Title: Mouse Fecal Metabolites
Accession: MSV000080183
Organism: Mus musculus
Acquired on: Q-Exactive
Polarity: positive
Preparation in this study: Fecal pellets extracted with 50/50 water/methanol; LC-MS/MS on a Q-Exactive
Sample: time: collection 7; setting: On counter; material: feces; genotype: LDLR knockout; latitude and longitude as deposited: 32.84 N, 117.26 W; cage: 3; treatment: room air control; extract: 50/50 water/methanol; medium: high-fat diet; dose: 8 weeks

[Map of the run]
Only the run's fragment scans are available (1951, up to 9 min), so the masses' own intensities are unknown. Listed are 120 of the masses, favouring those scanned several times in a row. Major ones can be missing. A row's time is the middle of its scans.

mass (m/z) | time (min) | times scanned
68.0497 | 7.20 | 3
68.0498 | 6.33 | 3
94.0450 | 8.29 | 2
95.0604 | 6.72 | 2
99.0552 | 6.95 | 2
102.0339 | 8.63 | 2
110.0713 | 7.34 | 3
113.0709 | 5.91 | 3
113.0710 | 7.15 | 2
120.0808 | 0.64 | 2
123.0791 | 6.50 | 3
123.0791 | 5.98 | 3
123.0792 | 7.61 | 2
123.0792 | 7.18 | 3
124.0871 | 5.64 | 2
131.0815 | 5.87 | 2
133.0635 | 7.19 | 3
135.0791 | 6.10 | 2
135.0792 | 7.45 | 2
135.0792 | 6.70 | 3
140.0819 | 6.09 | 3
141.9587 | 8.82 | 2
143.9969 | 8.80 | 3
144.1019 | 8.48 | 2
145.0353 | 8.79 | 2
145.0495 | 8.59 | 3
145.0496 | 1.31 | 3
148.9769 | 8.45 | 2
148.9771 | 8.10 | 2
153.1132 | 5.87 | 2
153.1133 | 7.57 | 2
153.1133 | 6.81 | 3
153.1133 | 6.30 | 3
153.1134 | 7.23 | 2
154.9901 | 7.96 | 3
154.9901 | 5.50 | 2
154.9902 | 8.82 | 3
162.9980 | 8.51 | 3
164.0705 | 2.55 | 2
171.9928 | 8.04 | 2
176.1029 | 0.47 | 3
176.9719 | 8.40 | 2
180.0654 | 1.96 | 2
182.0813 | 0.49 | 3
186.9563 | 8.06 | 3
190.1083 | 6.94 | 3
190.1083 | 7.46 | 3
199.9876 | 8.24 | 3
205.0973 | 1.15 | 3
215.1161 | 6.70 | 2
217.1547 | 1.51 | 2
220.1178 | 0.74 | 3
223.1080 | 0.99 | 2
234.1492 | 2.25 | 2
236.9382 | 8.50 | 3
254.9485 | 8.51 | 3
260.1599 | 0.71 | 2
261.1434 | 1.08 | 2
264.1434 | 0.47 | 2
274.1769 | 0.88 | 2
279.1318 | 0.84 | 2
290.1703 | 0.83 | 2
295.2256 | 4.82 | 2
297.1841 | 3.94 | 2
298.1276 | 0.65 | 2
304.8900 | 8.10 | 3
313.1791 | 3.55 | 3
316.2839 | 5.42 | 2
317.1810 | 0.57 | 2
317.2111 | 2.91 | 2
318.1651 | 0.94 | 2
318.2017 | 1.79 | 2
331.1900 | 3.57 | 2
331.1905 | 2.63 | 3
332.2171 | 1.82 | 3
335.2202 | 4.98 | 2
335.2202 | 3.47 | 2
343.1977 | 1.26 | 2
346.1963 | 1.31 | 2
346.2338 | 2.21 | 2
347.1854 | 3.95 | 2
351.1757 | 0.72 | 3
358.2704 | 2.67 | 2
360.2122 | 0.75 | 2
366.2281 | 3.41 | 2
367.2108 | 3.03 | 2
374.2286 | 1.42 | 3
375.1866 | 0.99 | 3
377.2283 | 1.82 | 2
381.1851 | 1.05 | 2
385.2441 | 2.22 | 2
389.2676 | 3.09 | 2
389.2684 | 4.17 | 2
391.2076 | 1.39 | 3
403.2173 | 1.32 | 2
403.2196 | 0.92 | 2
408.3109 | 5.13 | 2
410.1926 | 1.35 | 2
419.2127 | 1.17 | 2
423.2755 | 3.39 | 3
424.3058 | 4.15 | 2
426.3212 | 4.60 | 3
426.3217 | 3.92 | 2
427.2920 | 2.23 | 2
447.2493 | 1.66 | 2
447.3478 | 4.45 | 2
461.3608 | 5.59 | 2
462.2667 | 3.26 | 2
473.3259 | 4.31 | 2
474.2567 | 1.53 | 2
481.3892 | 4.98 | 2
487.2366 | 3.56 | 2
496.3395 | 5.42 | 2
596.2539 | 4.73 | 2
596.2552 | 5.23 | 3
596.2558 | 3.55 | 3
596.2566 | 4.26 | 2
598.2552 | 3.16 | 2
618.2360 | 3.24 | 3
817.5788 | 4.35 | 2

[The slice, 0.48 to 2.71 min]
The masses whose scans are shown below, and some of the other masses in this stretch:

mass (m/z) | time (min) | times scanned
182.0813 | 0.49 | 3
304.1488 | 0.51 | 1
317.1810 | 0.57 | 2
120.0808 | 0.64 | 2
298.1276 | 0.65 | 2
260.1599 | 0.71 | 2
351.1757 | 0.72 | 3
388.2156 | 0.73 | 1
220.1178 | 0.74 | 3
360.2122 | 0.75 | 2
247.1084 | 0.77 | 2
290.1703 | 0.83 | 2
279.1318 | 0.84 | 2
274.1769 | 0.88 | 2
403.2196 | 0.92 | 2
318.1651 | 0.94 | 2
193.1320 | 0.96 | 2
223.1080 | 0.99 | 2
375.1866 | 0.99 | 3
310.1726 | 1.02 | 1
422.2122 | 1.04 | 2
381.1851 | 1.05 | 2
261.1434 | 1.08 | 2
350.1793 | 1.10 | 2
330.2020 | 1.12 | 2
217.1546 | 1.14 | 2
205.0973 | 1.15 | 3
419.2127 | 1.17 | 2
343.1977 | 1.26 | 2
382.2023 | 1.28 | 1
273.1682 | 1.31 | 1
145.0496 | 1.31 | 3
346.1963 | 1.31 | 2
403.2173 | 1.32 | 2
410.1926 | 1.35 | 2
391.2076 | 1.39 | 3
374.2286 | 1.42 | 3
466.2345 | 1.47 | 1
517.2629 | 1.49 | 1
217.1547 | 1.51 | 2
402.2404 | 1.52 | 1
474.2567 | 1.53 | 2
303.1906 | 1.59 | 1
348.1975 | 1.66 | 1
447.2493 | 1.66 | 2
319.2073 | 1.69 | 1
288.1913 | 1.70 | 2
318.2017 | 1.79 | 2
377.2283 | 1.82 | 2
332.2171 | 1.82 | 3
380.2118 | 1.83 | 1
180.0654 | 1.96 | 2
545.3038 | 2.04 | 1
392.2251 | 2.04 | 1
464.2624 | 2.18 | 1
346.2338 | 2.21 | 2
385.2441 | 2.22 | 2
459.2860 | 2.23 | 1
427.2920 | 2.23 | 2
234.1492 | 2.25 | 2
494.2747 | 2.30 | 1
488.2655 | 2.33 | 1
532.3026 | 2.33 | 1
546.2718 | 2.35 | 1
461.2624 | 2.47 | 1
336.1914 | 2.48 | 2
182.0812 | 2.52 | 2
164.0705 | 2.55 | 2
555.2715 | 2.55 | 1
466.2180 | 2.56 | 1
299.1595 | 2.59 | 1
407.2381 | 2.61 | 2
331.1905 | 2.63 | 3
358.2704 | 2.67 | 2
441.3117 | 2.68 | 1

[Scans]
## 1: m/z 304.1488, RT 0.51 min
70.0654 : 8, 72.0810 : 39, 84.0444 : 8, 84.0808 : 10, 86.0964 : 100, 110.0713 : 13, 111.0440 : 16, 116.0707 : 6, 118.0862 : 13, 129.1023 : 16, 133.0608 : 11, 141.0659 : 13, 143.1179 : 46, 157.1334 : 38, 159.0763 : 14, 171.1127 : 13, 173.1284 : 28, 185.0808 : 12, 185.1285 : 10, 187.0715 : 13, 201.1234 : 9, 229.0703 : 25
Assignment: Likely formula C12H21N3O6 ([M+H]+, ion C12H22N3O6+). (p = 0.86).
Annotated peaks: 70.0654 C4H8N+; 72.0810 C4H10N+; 84.0444 C4H6NO+; 84.0808 C5H10N+; 86.0964 C5H12N+; 110.0713 C5H8N3+; 111.0440 C6H7O2+; 116.0707 C5H10NO2+; 118.0862 C5H12NO2+; 129.1023 C6H13N2O+; 133.0608 C4H9N2O3+; 141.0659 C6H9N2O2+; 143.1179 C7H15N2O+; 157.1334 C8H17N2O+; 159.0763 C6H11N2O3+; 171.1127 C8H15N2O2+; 173.1284 C8H17N2O2+; 185.0808 C9H13O4+; 185.1285 C9H17N2O2+; 187.0715 C7H11N2O4+; 201.1234 C9H17N2O3+; 229.0703 C10H13O6+ loss of C2H9N3

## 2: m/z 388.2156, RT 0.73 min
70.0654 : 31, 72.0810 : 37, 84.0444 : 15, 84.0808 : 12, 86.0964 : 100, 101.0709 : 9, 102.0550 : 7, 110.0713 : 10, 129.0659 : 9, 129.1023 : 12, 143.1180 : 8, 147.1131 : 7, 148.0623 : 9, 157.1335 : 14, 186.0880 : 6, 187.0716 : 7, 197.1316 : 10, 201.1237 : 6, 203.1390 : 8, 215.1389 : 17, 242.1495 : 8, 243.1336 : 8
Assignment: By mass alone: 129.0659 C5H9N2O2+, 102.0550 C4H8NO2+, 101.0709 C4H9N2O+, 86.0964 C5H12N+, 84.0808 C5H10N+, 84.0444 C4H6NO+, 72.0810 C4H10N+, 70.0654 C4H8N+.

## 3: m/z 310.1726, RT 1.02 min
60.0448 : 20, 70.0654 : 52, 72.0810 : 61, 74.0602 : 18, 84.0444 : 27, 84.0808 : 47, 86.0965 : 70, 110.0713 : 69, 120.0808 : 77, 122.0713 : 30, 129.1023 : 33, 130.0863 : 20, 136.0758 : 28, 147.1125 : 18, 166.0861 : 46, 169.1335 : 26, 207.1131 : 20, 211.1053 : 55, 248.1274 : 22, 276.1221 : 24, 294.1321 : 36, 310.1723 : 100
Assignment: Best ion formula, uncertain: C13H25N3NaO4+. A better scan would help confirm this. (p = 0.73).
Annotated peaks: 60.0448 C2H6NO+; 70.0654 C4H8N+; 72.0810 C4H10N+; 74.0602 C3H8NO+; 84.0444 C4H6NO+; 84.0808 C5H10N+; 86.0965 C5H12N+; 110.0713 C5H8N3+; 120.0808 C8H10N+; 122.0713 C6H8N3+; 129.1023 C6H13N2O+; 130.0863 C6H12NO2+; 136.0758 C8H10NO+; 147.1125 C6H15N2O2+; 166.0861 C9H12NO2+; 169.1335 C9H17N2O+; 207.1131 C11H15N2O2+; 211.1053 C8H16N2NaO3+ loss of C5H9NO; 310.1723 C13H25N3NaO4+ (precursor)

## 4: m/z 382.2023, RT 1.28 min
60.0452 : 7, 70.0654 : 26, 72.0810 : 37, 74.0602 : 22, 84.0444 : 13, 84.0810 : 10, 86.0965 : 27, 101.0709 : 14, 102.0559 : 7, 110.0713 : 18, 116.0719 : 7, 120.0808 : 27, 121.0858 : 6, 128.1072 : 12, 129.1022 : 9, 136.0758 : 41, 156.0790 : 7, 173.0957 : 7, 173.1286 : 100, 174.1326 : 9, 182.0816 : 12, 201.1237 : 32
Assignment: By mass alone: 120.0808 C8H10N+, 102.0559 C4H8NO2+, 101.0709 C4H9N2O+, 86.0965 C5H12N+, 84.0810 C5H10N+, 84.0444 C4H6NO+, 74.0602 C3H8NO+, 72.0810 C4H10N+, 70.0654 C4H8N+, 60.0452 C2H6NO+.

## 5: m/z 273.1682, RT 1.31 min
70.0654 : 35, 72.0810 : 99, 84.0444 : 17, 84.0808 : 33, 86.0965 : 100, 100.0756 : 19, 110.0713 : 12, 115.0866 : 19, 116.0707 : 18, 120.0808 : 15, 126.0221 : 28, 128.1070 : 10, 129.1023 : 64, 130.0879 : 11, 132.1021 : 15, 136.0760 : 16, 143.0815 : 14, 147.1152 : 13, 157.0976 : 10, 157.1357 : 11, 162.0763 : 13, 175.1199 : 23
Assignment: By mass alone: 136.0760 C8H10NO+, 120.0808 C8H10N+, 115.0866 C5H11N2O+, 86.0965 C5H12N+, 84.0808 C5H10N+, 84.0444 C4H6NO+, 72.0810 C4H10N+, 70.0654 C4H8N+.

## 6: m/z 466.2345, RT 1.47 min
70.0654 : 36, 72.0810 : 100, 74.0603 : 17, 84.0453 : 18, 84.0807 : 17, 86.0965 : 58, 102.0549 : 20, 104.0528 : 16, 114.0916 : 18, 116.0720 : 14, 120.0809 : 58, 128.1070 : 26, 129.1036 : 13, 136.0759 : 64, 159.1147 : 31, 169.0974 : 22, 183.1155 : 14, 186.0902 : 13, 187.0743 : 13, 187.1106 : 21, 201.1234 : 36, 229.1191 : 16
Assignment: By mass alone: 120.0809 C8H10N+, 114.0916 C6H12NO+, 102.0549 C4H8NO2+, 86.0965 C5H12N+, 84.0807 C5H10N+, 84.0453 C4H6NO+, 74.0603 C3H8NO+, 72.0810 C4H10N+, 70.0654 C4H8N+.

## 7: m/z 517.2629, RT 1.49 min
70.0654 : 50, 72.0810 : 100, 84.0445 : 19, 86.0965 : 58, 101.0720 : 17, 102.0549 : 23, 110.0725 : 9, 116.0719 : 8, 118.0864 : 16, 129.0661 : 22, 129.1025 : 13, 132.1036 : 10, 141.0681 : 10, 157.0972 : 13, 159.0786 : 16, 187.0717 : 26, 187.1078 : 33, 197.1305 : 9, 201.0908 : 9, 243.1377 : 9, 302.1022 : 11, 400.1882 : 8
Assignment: By mass alone: 129.1025 C6H13N2O+, 118.0864 C5H12NO2+, 102.0549 C4H8NO2+, 101.0720 C4H9N2O+, 86.0965 C5H12N+, 84.0445 C4H6NO+, 72.0810 C4H10N+, 70.0654 C4H8N+.

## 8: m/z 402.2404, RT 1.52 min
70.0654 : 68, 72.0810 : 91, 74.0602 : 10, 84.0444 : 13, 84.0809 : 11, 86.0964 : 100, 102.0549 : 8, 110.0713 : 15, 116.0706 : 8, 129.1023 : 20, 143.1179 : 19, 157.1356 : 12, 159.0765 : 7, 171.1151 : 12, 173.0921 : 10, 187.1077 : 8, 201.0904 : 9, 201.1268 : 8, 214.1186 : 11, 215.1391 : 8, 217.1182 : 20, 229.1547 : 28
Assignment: By mass alone: 116.0706 C5H10NO2+, 102.0549 C4H8NO2+, 86.0964 C5H12N+, 84.0809 C5H10N+, 84.0444 C4H6NO+, 74.0602 C3H8NO+, 72.0810 C4H10N+, 70.0654 C4H8N+.

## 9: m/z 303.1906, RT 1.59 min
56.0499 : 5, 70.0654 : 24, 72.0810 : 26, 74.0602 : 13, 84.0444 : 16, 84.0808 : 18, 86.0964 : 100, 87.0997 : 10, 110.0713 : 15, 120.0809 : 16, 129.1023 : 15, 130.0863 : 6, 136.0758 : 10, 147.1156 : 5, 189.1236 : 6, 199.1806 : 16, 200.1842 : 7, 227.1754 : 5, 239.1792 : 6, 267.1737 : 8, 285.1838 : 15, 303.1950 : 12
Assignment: Tentative formulas, best first: C14H27N2O5+ 0.83. Top candidate: [M+H]+ of C14H26N2O5. If C14H27N2O5+: fragments: 227.1754 C12H23N2O2+, 199.1806 C11H23N2O+, 189.1236 C8H17N2O3+, 136.0758 C8H10NO+, 130.0863 C6H12NO2+, 129.1023 C6H13N2O+, 120.0809 C8H10N+, 86.0964 C5H12N+, 84.0808 C5H10N+, 84.0444 C4H6NO+, 74.0602 C3H8NO+, 72.0810 C4H10N+, 70.0654 C4H8N+, 56.0499 C3H6N+. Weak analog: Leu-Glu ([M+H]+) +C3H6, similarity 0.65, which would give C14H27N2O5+.

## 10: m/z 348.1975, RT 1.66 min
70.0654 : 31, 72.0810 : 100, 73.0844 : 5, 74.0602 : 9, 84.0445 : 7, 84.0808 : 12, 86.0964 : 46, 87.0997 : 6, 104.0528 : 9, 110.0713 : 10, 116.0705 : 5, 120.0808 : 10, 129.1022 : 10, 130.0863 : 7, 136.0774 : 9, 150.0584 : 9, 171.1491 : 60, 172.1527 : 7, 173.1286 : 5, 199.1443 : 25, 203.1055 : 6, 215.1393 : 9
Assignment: Likely formula C15H29N3O4S ([M+H]+, ion C15H30N3O4S+). A better scan would help confirm this. (p = 0.82).
Annotated peaks: 70.0654 C4H8N+; 72.0810 C4H10N+; 74.0602 C3H8NO+; 84.0445 C4H6NO+; 84.0808 C5H10N+; 86.0964 C5H12N+; 104.0528 C4H10NS+; 110.0713 C5H8N3+; 116.0705 C5H10NO2+; 120.0808 C8H10N+; 129.1022 C6H13N2O+; 130.0863 C6H12NO2+; 150.0584 C5H12NO2S+; 171.1491 C9H19N2O+; 173.1286 C8H17N2O2+; 199.1443 C10H19N2O2+; 203.1055 C13H15O2+; 215.1393 C10H19N2O3+
Possible structures for C15H29N3O4S [M+H]+ (probability): Val-Val-Met, CSCCC(NC(=O)C(NC(=O)C(N)C(C)C)C(C)C)C(=O)O, p=0.44; other, p=0.56

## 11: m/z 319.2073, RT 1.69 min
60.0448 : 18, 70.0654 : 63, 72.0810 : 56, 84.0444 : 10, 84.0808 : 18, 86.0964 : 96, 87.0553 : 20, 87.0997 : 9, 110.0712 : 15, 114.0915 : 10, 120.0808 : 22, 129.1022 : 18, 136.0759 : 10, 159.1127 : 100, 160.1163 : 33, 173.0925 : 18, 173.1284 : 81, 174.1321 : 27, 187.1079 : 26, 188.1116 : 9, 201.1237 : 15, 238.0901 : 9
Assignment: By mass alone: 87.0553 C3H7N2O+, 86.0964 C5H12N+, 84.0808 C5H10N+, 84.0444 C4H6NO+, 72.0810 C4H10N+, 70.0654 C4H8N+, 60.0448 C2H6NO+.

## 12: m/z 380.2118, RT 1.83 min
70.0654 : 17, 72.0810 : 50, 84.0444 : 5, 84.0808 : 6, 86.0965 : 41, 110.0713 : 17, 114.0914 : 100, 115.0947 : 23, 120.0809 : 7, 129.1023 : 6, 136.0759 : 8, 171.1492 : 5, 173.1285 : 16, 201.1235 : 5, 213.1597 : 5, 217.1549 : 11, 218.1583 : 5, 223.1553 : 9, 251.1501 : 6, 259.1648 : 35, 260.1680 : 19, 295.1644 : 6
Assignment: Likely formula C16H30N2O8 ([M+H]+, ion C16H31N2O8+). The selected precursor is its M+1 isotope peak. (p = 0.80)

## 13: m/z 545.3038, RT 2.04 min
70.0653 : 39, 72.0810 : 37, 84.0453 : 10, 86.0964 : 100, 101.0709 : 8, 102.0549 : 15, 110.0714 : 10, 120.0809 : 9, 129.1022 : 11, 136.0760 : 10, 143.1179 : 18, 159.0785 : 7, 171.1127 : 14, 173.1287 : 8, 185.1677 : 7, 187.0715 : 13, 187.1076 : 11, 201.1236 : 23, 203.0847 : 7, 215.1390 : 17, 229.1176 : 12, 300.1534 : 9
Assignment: By mass alone: 136.0760 C8H10NO+, 120.0809 C8H10N+, 102.0549 C4H8NO2+, 101.0709 C4H9N2O+, 86.0964 C5H12N+, 84.0453 C4H6NO+, 72.0810 C4H10N+, 70.0653 C4H8N+. Tentative formulas, best first: C30H45N2O5S+ 0.23.

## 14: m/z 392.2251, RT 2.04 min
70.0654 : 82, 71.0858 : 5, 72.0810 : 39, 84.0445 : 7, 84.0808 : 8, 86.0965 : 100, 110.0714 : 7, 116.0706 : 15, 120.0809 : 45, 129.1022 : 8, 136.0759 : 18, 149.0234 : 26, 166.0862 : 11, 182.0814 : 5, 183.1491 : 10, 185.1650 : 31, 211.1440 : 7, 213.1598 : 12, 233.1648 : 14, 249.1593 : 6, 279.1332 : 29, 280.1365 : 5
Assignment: Best ion formula, uncertain: C22H34NO3S+. This spectrum alone may not be enough to confirm it. (p = 0.61).
Annotated peaks: 70.0654 C4H8N+; 71.0858 C5H11+; 72.0810 C4H10N+; 84.0445 C4H6NO+; 84.0808 C5H10N+; 86.0965 C5H12N+; 116.0706 C5H10NO2+; 120.0809 C8H10N+; 136.0759 C8H10NO+; 149.0234 C8H5O3+; 166.0862 C9H12NO2+; 182.0814 C9H12NO3+

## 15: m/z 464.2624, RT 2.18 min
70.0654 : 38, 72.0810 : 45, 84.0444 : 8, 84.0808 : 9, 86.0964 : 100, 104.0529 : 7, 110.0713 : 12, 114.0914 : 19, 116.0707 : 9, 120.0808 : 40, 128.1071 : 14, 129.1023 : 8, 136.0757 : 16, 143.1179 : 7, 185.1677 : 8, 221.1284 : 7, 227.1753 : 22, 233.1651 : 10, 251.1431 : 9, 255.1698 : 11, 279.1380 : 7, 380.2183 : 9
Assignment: By mass alone: 120.0808 C8H10N+, 116.0707 C5H10NO2+, 86.0964 C5H12N+, 84.0808 C5H10N+, 84.0444 C4H6NO+, 72.0810 C4H10N+, 70.0654 C4H8N+.

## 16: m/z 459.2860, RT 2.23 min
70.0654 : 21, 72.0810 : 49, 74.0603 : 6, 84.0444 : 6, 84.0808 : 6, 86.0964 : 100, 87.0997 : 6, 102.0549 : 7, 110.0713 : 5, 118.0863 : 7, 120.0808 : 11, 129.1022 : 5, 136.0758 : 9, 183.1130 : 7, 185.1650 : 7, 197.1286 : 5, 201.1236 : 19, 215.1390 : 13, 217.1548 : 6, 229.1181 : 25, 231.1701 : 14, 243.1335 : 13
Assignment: By mass alone: 120.0808 C8H10N+, 118.0863 C5H12NO2+, 102.0549 C4H8NO2+, 86.0964 C5H12N+, 84.0808 C5H10N+, 84.0444 C4H6NO+, 74.0603 C3H8NO+, 72.0810 C4H10N+, 70.0654 C4H8N+. Tentative formulas, best first: C26H39N2O5+ 0.14.

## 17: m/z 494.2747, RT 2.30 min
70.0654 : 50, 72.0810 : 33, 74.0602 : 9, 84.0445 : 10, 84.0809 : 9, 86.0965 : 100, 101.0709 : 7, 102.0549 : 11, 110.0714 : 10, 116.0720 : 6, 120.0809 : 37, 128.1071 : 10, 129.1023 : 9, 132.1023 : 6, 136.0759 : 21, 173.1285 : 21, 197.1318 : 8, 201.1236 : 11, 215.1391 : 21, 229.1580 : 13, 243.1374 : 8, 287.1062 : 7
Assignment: By mass alone: 132.1023 C6H14NO2+, 120.0809 C8H10N+, 102.0549 C4H8NO2+, 101.0709 C4H9N2O+, 86.0965 C5H12N+, 84.0809 C5H10N+, 84.0445 C4H6NO+, 74.0602 C3H8NO+, 72.0810 C4H10N+, 70.0654 C4H8N+.

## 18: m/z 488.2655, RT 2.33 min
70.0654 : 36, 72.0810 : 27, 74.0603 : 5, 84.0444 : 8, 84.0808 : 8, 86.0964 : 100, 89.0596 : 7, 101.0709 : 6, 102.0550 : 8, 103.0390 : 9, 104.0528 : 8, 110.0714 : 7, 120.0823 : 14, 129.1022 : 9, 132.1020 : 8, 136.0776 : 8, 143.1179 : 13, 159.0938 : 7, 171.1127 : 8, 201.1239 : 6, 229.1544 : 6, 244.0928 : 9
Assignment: By mass alone: 103.0390 C4H7O3+, 102.0550 C4H8NO2+, 101.0709 C4H9N2O+, 89.0596 C4H9O2+, 86.0964 C5H12N+, 84.0808 C5H10N+, 84.0444 C4H6NO+, 74.0603 C3H8NO+, 72.0810 C4H10N+, 70.0654 C4H8N+.

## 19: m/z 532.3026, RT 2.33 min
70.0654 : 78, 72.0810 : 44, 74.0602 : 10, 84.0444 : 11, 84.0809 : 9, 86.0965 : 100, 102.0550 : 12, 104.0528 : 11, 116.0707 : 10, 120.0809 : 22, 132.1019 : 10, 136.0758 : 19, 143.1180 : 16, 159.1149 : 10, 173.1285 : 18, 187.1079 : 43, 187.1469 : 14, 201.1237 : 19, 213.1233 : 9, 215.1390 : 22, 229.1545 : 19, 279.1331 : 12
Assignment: By mass alone: 120.0809 C8H10N+, 116.0707 C5H10NO2+, 102.0550 C4H8NO2+, 86.0965 C5H12N+, 84.0809 C5H10N+, 84.0444 C4H6NO+, 74.0602 C3H8NO+, 72.0810 C4H10N+, 70.0654 C4H8N+.

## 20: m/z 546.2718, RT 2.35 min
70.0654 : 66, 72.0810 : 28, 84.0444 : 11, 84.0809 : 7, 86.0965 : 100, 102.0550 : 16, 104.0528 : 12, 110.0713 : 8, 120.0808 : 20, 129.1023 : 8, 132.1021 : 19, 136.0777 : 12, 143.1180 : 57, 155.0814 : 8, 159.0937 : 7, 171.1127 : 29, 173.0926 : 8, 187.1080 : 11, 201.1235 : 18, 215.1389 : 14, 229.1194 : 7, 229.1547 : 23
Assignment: By mass alone: 120.0808 C8H10N+, 102.0550 C4H8NO2+, 86.0965 C5H12N+, 84.0809 C5H10N+, 84.0444 C4H6NO+, 72.0810 C4H10N+, 70.0654 C4H8N+.

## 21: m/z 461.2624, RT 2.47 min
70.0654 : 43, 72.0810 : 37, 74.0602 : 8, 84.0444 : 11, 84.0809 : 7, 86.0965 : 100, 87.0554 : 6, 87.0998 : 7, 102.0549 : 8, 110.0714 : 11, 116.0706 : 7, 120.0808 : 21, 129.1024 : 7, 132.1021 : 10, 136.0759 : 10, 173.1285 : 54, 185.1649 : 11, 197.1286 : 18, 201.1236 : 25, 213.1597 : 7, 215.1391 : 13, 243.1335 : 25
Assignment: By mass alone: 120.0808 C8H10N+, 116.0706 C5H10NO2+, 102.0549 C4H8NO2+, 87.0554 C3H7N2O+, 86.0965 C5H12N+, 84.0809 C5H10N+, 84.0444 C4H6NO+, 74.0602 C3H8NO+, 72.0810 C4H10N+, 70.0654 C4H8N+.

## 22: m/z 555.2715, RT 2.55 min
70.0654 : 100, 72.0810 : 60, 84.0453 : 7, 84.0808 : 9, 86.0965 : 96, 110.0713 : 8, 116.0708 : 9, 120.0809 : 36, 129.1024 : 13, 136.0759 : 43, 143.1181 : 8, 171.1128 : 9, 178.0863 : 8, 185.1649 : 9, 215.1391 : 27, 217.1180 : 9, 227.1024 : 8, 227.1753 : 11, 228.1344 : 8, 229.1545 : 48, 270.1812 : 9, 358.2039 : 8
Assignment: By mass alone: 120.0809 C8H10N+, 116.0708 C5H10NO2+, 86.0965 C5H12N+, 84.0808 C5H10N+, 84.0453 C4H6NO+, 72.0810 C4H10N+, 70.0654 C4H8N+.

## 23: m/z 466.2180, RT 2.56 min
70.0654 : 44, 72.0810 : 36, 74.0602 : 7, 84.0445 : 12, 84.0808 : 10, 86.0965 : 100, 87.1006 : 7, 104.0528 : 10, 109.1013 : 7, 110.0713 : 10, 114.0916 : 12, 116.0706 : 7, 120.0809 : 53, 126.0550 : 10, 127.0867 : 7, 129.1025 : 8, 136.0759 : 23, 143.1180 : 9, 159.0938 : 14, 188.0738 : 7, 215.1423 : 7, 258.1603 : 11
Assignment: By mass alone: 129.1025 C6H13N2O+, 120.0809 C8H10N+, 116.0706 C5H10NO2+, 109.1013 C8H13+, 86.0965 C5H12N+, 84.0808 C5H10N+, 84.0445 C4H6NO+, 74.0602 C3H8NO+, 72.0810 C4H10N+, 70.0654 C4H8N+. Tentative formulas, best first: C22H32N3O8+ 0.16.

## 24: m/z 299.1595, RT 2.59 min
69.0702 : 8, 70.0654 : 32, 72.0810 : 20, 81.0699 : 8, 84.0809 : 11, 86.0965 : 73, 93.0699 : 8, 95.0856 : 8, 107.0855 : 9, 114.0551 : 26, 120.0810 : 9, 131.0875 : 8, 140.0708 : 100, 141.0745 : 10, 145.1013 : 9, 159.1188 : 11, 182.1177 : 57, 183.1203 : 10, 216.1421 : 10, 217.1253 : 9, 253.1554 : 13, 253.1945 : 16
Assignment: Best ion formula, uncertain: C12H24N2NaO5+. This ion alone may not settle the call. (p = 0.78).
Annotated peaks: 69.0702 C5H9+; 70.0654 C4H8N+; 72.0810 C4H10N+; 81.0699 C6H9+; 84.0809 C5H10N+; 86.0965 C5H12N+; 93.0699 C7H9+; 95.0856 C7H11+; 107.0855 C8H11+; 114.0551 C5H8NO2+; 120.0810 C8H10N+; 140.0708 C7H10NO2+; 145.1013 C11H13+; 182.1177 C10H16NO2+

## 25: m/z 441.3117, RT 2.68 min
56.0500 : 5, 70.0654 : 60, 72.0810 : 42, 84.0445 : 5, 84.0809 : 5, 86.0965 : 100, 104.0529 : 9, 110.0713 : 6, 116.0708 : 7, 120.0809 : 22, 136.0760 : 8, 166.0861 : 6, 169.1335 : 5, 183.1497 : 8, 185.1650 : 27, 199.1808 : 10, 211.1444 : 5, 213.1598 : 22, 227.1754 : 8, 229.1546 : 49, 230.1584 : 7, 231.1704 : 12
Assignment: By mass alone: 136.0760 C8H10NO+, 120.0809 C8H10N+, 116.0708 C5H10NO2+, 86.0965 C5H12N+, 84.0809 C5H10N+, 72.0810 C4H10N+, 70.0654 C4H8N+, 56.0500 C3H6N+. Tentative formulas, best first: C27H41N2O3+ 0.30; C24H45N2O3S+ 0.09.

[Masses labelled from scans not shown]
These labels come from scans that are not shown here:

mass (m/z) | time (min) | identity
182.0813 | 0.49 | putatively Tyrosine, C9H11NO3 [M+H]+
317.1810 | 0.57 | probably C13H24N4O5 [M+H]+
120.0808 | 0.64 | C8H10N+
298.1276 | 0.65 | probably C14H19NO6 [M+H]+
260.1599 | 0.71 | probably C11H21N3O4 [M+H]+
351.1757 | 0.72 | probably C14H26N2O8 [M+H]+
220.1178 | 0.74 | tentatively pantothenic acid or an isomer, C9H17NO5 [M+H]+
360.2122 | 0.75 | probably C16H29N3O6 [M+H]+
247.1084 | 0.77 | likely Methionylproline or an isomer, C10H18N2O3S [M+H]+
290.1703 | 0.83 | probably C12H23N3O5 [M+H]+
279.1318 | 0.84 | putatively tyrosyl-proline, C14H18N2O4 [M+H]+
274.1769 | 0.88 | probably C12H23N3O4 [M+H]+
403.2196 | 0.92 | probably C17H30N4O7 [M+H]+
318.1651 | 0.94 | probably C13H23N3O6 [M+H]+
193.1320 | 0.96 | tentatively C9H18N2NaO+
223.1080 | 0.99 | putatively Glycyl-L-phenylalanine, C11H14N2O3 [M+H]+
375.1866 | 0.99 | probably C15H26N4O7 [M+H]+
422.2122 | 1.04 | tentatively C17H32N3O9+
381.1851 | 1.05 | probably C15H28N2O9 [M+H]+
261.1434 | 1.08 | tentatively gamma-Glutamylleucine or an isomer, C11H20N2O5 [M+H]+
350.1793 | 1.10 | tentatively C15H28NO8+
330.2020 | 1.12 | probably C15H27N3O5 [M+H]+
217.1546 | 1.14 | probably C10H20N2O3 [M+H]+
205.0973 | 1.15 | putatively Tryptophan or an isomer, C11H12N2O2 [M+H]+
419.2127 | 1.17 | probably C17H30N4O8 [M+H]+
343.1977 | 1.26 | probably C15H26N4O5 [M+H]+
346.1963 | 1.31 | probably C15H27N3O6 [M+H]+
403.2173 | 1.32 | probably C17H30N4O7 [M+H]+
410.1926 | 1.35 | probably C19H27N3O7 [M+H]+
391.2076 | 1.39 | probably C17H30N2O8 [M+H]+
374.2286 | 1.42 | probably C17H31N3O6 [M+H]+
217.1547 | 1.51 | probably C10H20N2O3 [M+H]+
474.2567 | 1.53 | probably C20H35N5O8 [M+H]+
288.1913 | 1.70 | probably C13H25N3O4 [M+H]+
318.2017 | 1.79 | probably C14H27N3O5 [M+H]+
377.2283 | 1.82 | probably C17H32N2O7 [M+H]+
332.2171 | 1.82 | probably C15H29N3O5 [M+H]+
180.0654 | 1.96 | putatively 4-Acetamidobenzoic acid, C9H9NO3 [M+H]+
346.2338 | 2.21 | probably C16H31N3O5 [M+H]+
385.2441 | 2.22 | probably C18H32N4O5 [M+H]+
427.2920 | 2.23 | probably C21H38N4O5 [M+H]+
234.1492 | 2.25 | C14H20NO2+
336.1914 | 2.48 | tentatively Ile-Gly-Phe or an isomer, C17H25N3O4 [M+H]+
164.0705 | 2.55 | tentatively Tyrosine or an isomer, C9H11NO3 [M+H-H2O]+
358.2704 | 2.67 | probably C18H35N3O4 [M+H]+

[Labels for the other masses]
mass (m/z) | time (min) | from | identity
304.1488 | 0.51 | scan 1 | probably C12H21N3O6 [M+H]+
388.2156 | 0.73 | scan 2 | unassigned
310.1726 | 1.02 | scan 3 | tentatively C13H25N3NaO4+
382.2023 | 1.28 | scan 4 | unassigned
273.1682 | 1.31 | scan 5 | unassigned
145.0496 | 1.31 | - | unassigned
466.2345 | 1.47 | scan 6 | unassigned
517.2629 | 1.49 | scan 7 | unassigned
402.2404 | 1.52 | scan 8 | unassigned
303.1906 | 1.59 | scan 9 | unassigned
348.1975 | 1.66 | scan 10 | probably C15H29N3O4S [M+H]+
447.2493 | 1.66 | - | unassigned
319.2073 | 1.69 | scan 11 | unassigned
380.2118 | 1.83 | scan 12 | perhaps an isotope peak of C16H31N2O8+
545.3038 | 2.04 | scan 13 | unassigned
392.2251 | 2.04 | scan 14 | tentatively C22H34NO3S+
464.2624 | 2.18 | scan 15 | unassigned
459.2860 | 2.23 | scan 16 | unassigned
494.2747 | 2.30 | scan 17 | unassigned
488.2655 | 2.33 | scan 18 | unassigned
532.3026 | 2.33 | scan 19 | unassigned
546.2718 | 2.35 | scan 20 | unassigned
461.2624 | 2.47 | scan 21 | unassigned
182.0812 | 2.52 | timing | probably [M+H]+ of the molecule that gives 164.0705 (tentatively Tyrosine or an isomer)
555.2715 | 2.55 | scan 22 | unassigned
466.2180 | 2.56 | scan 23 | unassigned
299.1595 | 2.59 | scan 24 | tentatively C12H24N2NaO5+
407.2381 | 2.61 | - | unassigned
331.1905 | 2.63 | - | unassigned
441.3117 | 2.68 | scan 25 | unassigned

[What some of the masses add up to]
- At 2.55 min, 2 masses probably come from one molecule, tentatively Tyrosine or an isomer (C9H11NO3): 164.0705 [M+H-H2O]+ and 182.0812 [M+H]+.